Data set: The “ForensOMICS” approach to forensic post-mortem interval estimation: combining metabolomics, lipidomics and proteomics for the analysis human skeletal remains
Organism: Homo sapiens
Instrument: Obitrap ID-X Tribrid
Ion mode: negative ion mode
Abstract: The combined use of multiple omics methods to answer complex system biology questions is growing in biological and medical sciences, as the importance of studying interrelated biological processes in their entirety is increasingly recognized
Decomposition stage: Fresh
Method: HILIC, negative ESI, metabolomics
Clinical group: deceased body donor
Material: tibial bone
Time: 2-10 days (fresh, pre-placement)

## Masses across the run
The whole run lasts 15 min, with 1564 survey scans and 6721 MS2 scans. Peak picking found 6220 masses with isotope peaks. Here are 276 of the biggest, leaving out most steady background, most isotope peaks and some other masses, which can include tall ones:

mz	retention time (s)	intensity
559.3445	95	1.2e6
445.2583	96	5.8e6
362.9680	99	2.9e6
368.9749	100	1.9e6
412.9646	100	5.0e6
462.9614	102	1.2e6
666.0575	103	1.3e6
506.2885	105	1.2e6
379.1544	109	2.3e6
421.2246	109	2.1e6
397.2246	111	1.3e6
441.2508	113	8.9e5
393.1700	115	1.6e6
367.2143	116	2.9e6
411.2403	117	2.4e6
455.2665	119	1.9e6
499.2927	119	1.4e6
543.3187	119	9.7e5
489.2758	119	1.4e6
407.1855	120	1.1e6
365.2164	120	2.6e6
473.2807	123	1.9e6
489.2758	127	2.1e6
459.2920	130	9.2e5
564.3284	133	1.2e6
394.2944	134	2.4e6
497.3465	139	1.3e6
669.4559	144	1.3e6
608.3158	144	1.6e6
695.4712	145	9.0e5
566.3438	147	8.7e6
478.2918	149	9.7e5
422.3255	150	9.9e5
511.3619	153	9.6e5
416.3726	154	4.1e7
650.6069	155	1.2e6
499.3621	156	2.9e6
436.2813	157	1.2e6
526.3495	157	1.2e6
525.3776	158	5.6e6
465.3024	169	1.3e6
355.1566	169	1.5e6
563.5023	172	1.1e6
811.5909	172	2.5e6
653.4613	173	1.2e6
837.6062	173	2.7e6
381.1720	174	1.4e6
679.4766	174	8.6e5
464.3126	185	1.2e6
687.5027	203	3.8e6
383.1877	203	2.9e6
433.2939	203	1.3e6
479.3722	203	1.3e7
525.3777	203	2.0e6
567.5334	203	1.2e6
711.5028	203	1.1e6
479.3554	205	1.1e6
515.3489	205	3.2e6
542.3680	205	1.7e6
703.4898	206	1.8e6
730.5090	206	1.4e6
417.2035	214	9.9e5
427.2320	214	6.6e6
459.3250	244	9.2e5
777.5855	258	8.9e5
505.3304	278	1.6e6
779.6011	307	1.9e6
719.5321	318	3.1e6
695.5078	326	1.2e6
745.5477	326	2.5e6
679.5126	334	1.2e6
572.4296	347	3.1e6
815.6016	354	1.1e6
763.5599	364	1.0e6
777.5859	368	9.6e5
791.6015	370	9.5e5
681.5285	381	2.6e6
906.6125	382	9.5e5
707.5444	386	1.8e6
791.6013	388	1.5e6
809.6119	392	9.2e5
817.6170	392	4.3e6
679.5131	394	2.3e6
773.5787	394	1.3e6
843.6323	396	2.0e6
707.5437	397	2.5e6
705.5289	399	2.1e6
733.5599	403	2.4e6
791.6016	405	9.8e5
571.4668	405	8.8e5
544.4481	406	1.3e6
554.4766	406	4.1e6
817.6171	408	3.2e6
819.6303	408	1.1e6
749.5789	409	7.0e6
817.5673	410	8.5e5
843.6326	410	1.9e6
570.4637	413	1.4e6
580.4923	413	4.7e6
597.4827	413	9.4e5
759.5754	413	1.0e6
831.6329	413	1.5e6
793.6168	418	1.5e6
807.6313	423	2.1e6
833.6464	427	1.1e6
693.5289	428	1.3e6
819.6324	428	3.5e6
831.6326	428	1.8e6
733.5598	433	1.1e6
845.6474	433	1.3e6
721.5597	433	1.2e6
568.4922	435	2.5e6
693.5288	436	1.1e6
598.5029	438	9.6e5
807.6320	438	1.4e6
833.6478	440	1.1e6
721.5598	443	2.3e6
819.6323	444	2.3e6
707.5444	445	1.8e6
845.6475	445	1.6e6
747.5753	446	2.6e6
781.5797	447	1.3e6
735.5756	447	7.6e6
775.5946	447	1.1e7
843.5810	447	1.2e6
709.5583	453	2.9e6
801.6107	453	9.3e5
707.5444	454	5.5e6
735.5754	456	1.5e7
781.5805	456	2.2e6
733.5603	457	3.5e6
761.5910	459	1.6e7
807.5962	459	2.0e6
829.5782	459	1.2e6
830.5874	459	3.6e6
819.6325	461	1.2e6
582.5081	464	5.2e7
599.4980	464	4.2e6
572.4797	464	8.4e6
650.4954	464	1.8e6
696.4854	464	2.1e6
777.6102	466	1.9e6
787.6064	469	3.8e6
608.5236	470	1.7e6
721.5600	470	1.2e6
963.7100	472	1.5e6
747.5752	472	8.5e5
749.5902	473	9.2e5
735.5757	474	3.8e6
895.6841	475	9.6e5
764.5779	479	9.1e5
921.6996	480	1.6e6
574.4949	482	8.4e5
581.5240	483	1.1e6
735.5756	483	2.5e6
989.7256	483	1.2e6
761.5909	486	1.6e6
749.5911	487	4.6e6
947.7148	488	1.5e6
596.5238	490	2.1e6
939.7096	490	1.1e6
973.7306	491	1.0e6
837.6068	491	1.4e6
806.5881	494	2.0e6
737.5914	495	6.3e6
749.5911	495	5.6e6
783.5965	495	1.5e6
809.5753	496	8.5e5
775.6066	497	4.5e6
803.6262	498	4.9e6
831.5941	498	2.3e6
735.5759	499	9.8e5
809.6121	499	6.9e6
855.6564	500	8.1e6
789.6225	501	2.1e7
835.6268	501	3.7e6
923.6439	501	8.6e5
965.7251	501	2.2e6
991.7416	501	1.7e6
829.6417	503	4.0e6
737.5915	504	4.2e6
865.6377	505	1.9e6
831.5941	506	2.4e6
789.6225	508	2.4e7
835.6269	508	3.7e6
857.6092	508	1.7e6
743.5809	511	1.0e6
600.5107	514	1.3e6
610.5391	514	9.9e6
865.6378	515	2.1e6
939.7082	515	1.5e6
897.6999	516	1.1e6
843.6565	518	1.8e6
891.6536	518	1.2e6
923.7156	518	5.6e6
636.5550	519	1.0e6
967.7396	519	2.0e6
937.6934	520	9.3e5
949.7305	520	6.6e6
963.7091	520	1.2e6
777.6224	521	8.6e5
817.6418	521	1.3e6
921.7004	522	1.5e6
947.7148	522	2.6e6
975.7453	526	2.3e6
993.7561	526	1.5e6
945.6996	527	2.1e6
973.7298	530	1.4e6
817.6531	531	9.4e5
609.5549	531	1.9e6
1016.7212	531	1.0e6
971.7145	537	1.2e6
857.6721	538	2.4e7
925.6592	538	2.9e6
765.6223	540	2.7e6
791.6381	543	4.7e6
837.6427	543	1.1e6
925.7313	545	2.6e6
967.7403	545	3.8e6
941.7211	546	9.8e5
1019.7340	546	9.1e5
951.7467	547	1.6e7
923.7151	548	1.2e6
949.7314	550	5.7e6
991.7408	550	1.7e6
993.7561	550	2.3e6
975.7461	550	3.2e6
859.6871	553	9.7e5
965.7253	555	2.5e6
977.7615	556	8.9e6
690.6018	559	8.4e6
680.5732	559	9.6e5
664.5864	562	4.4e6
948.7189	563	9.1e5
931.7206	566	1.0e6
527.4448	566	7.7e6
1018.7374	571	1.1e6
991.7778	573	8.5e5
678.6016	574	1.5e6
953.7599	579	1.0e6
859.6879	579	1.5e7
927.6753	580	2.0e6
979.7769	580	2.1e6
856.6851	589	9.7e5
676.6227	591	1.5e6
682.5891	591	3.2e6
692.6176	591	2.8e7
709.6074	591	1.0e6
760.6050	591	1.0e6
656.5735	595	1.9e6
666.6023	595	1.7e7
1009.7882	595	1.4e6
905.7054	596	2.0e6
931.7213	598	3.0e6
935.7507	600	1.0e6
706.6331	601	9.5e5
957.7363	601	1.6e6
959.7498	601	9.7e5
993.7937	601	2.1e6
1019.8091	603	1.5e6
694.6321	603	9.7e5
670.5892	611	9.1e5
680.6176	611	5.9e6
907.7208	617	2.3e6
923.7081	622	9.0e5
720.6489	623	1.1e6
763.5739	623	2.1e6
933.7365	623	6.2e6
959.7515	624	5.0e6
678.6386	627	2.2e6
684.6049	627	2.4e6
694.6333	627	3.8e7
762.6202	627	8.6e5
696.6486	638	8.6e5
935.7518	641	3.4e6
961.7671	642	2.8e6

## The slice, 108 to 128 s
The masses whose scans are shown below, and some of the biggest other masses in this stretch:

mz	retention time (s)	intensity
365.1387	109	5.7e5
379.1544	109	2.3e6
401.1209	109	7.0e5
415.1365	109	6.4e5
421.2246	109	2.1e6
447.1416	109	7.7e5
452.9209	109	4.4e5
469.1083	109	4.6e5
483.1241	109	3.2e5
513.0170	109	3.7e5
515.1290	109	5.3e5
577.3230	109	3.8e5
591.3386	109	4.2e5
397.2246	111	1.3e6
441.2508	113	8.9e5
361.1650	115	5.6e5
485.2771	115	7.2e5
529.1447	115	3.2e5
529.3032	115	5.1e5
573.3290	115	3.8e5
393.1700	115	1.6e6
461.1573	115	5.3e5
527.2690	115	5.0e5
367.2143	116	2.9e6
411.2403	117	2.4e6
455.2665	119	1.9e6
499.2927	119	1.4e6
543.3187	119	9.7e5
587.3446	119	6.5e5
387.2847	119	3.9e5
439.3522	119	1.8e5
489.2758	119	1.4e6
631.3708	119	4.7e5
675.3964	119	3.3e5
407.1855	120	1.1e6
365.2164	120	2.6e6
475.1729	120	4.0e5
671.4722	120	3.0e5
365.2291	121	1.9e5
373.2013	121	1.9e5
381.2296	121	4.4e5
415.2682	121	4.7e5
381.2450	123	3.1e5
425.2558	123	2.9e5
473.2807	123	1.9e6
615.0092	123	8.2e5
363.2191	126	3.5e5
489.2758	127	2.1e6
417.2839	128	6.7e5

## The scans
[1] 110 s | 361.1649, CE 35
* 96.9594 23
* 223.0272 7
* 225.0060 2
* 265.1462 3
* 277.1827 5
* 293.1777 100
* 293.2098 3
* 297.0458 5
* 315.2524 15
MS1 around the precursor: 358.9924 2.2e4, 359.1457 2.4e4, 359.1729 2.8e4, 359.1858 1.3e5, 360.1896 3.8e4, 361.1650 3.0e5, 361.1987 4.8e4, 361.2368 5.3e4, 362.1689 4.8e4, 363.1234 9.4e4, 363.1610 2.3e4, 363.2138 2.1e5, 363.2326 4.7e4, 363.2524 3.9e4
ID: Tentative formulas, best first: C17H29O6S-, score 0.26. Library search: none.

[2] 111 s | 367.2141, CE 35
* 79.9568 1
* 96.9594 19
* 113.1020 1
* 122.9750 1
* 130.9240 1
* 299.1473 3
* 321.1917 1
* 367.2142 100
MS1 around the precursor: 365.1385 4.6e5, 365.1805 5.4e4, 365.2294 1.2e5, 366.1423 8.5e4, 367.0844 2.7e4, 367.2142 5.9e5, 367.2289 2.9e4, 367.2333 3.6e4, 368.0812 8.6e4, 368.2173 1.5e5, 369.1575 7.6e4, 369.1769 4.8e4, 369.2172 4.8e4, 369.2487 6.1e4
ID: Tentatively 2-(2-tridecoxyethoxy)ethyl hydrogen sulfate, CCCCCCCCCCCCCOCCOCCOS(=O)(=O)O or a related isomer (C17H36O6S, [M-H]-). Class: Organic sulfuric acids and derivatives.
Annotated peaks: 96.9594 HO4S-; 122.9750 C2H3O4S-; 367.2142 C17H35O6S- (precursor)

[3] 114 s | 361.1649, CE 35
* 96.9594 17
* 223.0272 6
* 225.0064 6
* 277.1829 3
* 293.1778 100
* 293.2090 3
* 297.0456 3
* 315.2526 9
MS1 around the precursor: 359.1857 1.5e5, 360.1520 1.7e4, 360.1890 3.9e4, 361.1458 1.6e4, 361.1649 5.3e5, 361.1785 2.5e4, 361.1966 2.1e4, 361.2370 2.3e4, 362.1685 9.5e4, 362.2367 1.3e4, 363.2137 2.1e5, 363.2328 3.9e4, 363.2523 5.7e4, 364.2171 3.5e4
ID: Tentative formulas, best first: C17H29O6S-, score 0.25. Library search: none.

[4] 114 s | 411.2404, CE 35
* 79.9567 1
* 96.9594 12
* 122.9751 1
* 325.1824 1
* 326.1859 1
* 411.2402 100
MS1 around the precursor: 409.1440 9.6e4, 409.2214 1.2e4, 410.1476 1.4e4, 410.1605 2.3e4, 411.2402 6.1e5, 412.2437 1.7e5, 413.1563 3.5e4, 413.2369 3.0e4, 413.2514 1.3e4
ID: Likely formula C19H40O7S ([M-H]-, ion C19H39O7S-).
Ranked candidates for C19H40O7S [M-H]-: 2-[2-(2-tridecoxyethoxy)ethoxy]ethyl hydrogen sulfate, CCCCCCCCCCCCCOCCOCCOCCOS(=O)(=O)O 41%; CCCCCC(CC)OCC(OOS(=O)(=O)O)C(O)C(CC)CCCCC 6%; none of these 53%
Annotated peaks: 96.9594 HO4S-; 122.9751 C2H3O4S-; 325.1824 C18H29O3S-; 411.2402 C19H39O7S- (precursor)

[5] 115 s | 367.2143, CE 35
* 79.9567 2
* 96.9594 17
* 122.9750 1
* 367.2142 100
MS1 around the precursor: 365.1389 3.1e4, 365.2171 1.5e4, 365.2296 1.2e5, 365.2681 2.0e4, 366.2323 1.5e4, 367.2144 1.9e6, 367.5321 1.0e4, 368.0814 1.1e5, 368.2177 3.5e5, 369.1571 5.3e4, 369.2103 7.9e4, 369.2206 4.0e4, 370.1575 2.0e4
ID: Tentatively 2-(2-tridecoxyethoxy)ethyl hydrogen sulfate, CCCCCCCCCCCCCOCCOCCOS(=O)(=O)O or a related isomer (C17H36O6S, [M-H]-).
Annotated peaks: 96.9594 HO4S-; 122.9750 C2H3O4S-; 367.2142 C17H35O6S- (precursor)

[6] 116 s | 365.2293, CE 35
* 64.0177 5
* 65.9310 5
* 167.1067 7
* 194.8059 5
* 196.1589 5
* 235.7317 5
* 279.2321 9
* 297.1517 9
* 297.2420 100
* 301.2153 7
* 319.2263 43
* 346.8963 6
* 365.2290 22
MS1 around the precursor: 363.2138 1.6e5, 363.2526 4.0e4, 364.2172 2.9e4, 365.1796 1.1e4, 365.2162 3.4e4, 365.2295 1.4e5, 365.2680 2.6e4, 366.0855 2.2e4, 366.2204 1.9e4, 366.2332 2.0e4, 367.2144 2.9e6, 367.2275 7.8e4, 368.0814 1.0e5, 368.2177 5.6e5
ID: Tentative formulas, best first: C21H33O5-, score 0.28. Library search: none.

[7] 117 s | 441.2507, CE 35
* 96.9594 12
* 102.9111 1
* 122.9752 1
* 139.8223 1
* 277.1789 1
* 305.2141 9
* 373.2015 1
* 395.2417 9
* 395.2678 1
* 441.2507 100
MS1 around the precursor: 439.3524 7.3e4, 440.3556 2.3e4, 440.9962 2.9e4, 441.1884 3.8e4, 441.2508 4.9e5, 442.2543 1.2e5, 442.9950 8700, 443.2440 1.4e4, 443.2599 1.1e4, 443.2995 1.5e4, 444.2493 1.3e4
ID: Precursor loses CH2O2 to 395.2417. Tentative formulas, best first: C20H41O8S-, score 0.16. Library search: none.

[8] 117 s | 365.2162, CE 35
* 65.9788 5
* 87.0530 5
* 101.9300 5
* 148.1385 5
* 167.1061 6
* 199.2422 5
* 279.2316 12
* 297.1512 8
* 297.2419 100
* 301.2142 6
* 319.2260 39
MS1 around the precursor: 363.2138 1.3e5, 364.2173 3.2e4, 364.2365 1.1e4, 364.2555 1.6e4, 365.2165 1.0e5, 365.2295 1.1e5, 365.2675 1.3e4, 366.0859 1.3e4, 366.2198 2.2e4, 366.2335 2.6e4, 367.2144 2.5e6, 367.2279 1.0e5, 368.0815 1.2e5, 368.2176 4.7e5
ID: Tentative formulas, best first: C21H33O3S-, score 0.64. If right, neutral C21H34O3S, [M-H]-. Under C21H33O3S-: assigned product ions: 319.2260 C20H31O3-, 301.2142 C20H29O2-, 297.1512 C16H25O3S-, 279.2316 C18H31O2-, 167.1061 C10H15O2-. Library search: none. The spectrum may be mixed.

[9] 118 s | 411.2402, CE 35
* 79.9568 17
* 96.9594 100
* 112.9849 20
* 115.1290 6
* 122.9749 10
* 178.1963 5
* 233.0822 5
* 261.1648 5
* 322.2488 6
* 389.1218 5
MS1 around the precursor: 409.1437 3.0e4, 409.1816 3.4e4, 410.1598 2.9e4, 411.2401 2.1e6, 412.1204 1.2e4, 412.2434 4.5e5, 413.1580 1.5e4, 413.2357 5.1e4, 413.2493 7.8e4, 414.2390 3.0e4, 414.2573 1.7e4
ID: Likely formula C19H40O7S ([M-H]-, ion C19H39O7S-).
Ranked candidates for C19H40O7S [M-H]-: 2-[2-(2-tridecoxyethoxy)ethoxy]ethyl hydrogen sulfate, CCCCCCCCCCCCCOCCOCCOCCOS(=O)(=O)O 41%; CCCCCC(CC)OCC(OOS(=O)(=O)O)C(O)C(CC)CCCCC 6%; none of these 53%
Annotated peaks: 96.9594 HO4S-; 122.9749 C2H3O4S-; 261.1648 C17H25S-

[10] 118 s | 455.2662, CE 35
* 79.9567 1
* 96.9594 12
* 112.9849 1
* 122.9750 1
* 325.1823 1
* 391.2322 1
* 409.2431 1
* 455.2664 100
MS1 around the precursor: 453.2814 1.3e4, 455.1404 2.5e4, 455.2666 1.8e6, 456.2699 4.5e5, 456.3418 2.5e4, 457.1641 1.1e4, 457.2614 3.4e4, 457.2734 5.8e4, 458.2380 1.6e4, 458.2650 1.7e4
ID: Tentative composition C21H43O8S-.
Ranked candidates for C21H44O8S [M-H]-: CCCCCCCCCCCCCOCCOCCOCCOCCOS(=O)(=O)O 16%; none of these 84%
Annotated peaks: 96.9594 HO4S-; 122.9750 C2H3O4S-; 391.2322 C19H35O8-; 455.2664 C21H43O8S- (precursor)

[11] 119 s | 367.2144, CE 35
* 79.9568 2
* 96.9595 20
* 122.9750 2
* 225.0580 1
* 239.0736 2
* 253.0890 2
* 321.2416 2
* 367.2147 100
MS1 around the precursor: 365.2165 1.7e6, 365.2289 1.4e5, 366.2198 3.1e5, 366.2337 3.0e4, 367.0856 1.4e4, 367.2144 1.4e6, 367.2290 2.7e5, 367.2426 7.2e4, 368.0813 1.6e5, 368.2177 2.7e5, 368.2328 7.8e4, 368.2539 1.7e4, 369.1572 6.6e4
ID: Tentatively 2-(2-tridecoxyethoxy)ethyl hydrogen sulfate, CCCCCCCCCCCCCOCCOCCOS(=O)(=O)O or a related isomer (C17H36O6S, [M-H]-).
Annotated peaks: 96.9595 HO4S-; 122.9750 C2H3O4S-; 367.2147 C17H35O6S- (precursor)

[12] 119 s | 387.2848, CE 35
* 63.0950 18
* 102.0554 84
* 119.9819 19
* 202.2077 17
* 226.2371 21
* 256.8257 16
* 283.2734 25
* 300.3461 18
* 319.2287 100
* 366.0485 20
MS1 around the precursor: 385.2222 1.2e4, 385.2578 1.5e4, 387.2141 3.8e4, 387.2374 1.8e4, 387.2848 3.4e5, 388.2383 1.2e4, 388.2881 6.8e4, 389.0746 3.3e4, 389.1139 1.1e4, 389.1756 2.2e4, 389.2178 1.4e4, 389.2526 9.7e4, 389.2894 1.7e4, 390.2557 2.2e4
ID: Tentative formulas, best first: C20H39N2O5-, score 0.40. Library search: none.

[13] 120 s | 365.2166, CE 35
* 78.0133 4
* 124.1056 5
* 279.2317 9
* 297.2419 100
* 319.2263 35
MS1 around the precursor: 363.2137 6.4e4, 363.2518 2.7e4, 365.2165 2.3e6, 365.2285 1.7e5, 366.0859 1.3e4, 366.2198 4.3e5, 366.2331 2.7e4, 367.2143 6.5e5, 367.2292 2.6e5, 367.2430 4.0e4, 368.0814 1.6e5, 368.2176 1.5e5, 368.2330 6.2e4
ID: Tentative formulas, best first: C21H33O3S-, score 0.32. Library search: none.

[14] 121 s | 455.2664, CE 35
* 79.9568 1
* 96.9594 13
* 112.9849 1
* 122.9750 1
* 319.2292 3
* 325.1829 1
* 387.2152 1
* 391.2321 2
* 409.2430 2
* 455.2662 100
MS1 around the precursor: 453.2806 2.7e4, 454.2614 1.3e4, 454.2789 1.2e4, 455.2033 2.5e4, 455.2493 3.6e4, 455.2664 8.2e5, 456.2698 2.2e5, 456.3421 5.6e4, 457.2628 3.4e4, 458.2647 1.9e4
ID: Tentative composition C21H43O8S-.
Ranked candidates for C21H44O8S [M-H]-: CCCCCCCCCCCCCOCCOCCOCCOCCOS(=O)(=O)O 17%; none of these 83%
Annotated peaks: 96.9594 HO4S-; 122.9750 C2H3O4S-; 319.2292 C17H35O3S- (C4H8O5 lost); 387.2152 C20H35O5S-; 391.2321 C19H35O8-; 455.2662 C21H43O8S- (precursor)

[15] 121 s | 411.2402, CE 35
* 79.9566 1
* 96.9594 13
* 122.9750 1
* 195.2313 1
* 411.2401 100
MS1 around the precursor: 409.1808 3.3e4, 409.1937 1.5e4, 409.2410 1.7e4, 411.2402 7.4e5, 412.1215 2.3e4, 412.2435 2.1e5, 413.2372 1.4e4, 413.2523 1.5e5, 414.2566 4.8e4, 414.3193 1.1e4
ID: Likely formula C19H40O7S ([M-H]-, ion C19H39O7S-). Class: Organic sulfuric acids and derivatives.
Ranked candidates for C19H40O7S [M-H]-: 2-[2-(2-tridecoxyethoxy)ethoxy]ethyl hydrogen sulfate, CCCCCCCCCCCCCOCCOCCOCCOS(=O)(=O)O 41%; CCCCCC(CC)OCC(OOS(=O)(=O)O)C(O)C(CC)CCCCC 6%; none of these 53%
Annotated peaks: 96.9594 HO4S-; 122.9750 C2H3O4S-; 411.2401 C19H39O7S- (precursor)

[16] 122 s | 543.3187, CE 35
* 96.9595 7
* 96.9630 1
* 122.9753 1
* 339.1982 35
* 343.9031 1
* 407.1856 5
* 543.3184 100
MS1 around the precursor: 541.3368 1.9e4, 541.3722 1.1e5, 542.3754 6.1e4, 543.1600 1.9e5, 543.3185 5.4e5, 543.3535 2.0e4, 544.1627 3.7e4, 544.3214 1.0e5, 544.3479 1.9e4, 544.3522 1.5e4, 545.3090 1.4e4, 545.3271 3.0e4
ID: Tentative formulas, best first: C32H47O5S-, score 0.08. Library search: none.

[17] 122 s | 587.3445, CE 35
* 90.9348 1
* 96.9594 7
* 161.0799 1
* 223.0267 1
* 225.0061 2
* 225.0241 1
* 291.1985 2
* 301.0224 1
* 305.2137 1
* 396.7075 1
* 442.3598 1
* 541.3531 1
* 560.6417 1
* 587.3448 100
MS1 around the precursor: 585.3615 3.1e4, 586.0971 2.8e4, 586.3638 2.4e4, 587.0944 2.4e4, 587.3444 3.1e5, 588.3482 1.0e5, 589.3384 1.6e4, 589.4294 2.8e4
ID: Tentative formulas, best first: C27H57O9P2-, score 0.36. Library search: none.

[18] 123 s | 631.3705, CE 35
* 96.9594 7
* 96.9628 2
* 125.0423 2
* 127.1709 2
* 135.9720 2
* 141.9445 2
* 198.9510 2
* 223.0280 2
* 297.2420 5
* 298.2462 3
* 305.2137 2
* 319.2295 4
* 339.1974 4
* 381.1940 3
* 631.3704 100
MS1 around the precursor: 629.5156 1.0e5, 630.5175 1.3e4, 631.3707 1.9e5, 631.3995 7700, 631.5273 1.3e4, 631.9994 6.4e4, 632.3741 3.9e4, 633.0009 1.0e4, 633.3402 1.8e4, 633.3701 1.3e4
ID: Tentative composition C32H55O12-. This ion alone may not settle the call.

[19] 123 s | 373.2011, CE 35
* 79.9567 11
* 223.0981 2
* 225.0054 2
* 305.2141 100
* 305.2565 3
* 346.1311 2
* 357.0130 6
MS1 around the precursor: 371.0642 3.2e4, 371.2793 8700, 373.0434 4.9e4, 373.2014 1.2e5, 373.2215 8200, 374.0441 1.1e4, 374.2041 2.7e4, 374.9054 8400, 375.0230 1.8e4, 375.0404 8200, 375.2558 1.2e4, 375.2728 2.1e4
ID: Tentative composition C22H29O5-.

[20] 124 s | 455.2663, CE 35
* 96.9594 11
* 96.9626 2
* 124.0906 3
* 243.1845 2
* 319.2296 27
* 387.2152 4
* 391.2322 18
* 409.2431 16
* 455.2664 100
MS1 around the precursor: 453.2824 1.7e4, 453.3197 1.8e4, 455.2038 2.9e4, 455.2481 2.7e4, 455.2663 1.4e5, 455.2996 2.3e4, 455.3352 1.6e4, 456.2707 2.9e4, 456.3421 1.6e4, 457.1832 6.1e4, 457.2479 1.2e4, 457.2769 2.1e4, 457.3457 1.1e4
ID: Tentative composition C21H43O8S-.
Ranked candidates for C21H44O8S [M-H]-: CCCCCCCCCCCCCOCCOCCOCCOCCOS(=O)(=O)O 17%; none of these 83%
Annotated peaks: 96.9594 HO4S-; 319.2296 C17H35O3S- (C4H8O5 lost); 387.2152 C20H35O5S-; 391.2322 C19H35O8-; 455.2664 C21H43O8S- (precursor)

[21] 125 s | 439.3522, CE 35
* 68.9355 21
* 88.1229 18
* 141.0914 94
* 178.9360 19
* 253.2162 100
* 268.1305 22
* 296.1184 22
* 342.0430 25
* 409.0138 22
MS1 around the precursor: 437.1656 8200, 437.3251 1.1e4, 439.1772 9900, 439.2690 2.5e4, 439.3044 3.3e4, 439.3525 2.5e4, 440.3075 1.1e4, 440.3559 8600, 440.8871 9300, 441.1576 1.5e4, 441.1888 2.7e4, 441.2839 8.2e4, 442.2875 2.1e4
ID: Tentative formulas, best first: C25H47N2O4-, score 0.23. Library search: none. The spectrum may be mixed.

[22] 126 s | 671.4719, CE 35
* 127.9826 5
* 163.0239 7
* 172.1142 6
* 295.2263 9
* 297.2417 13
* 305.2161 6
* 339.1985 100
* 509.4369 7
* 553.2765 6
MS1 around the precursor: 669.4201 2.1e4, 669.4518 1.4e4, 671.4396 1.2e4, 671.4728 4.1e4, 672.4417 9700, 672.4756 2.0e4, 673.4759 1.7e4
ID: Tentative composition C37H67O10-. This ion alone may not settle the call.
Annotated peaks: 163.0239 C5H7O6-; 295.2263 C18H31O3-; 297.2417 C18H33O3-; 339.1985 C15H31O8-; 509.4369 C35H57O2-

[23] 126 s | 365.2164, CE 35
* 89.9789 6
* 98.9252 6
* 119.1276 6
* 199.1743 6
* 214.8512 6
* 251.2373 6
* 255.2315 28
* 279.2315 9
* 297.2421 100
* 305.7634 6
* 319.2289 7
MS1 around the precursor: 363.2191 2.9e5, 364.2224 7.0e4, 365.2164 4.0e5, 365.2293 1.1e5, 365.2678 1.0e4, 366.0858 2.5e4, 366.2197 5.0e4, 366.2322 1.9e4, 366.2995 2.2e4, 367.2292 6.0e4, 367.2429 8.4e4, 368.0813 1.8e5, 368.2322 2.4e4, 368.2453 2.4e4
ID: Tentative formulas, best first: C21H33O3S-, score 0.28. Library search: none.

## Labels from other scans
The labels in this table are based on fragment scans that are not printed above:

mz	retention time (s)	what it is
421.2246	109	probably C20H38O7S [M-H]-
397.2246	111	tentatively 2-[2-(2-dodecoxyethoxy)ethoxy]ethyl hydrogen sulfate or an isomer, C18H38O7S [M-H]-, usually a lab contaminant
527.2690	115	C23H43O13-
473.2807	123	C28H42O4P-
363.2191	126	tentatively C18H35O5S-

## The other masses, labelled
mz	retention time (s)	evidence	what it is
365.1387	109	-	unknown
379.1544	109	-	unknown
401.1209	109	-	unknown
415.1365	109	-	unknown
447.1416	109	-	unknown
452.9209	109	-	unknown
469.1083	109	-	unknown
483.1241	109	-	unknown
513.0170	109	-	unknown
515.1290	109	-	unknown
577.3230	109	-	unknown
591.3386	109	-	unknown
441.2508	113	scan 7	unknown
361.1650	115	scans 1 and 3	unknown
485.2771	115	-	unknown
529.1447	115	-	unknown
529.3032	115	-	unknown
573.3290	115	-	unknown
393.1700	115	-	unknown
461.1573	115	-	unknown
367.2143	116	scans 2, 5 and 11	tentatively 2-(2-tridecoxyethoxy)ethyl hydrogen sulfate or an isomer, C17H36O6S [M-H]-, usually a lab contaminant
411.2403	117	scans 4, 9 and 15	probably C19H40O7S [M-H]-
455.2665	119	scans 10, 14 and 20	tentatively C21H43O8S-
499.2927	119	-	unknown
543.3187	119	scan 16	unknown
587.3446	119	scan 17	unknown
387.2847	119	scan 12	unknown
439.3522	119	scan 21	unknown
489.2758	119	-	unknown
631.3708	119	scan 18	tentatively C32H55O12-
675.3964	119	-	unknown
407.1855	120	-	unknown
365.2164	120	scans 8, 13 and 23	unknown
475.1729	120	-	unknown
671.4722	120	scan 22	tentatively C37H67O10-
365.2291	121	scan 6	unknown
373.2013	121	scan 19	tentatively C22H29O5-
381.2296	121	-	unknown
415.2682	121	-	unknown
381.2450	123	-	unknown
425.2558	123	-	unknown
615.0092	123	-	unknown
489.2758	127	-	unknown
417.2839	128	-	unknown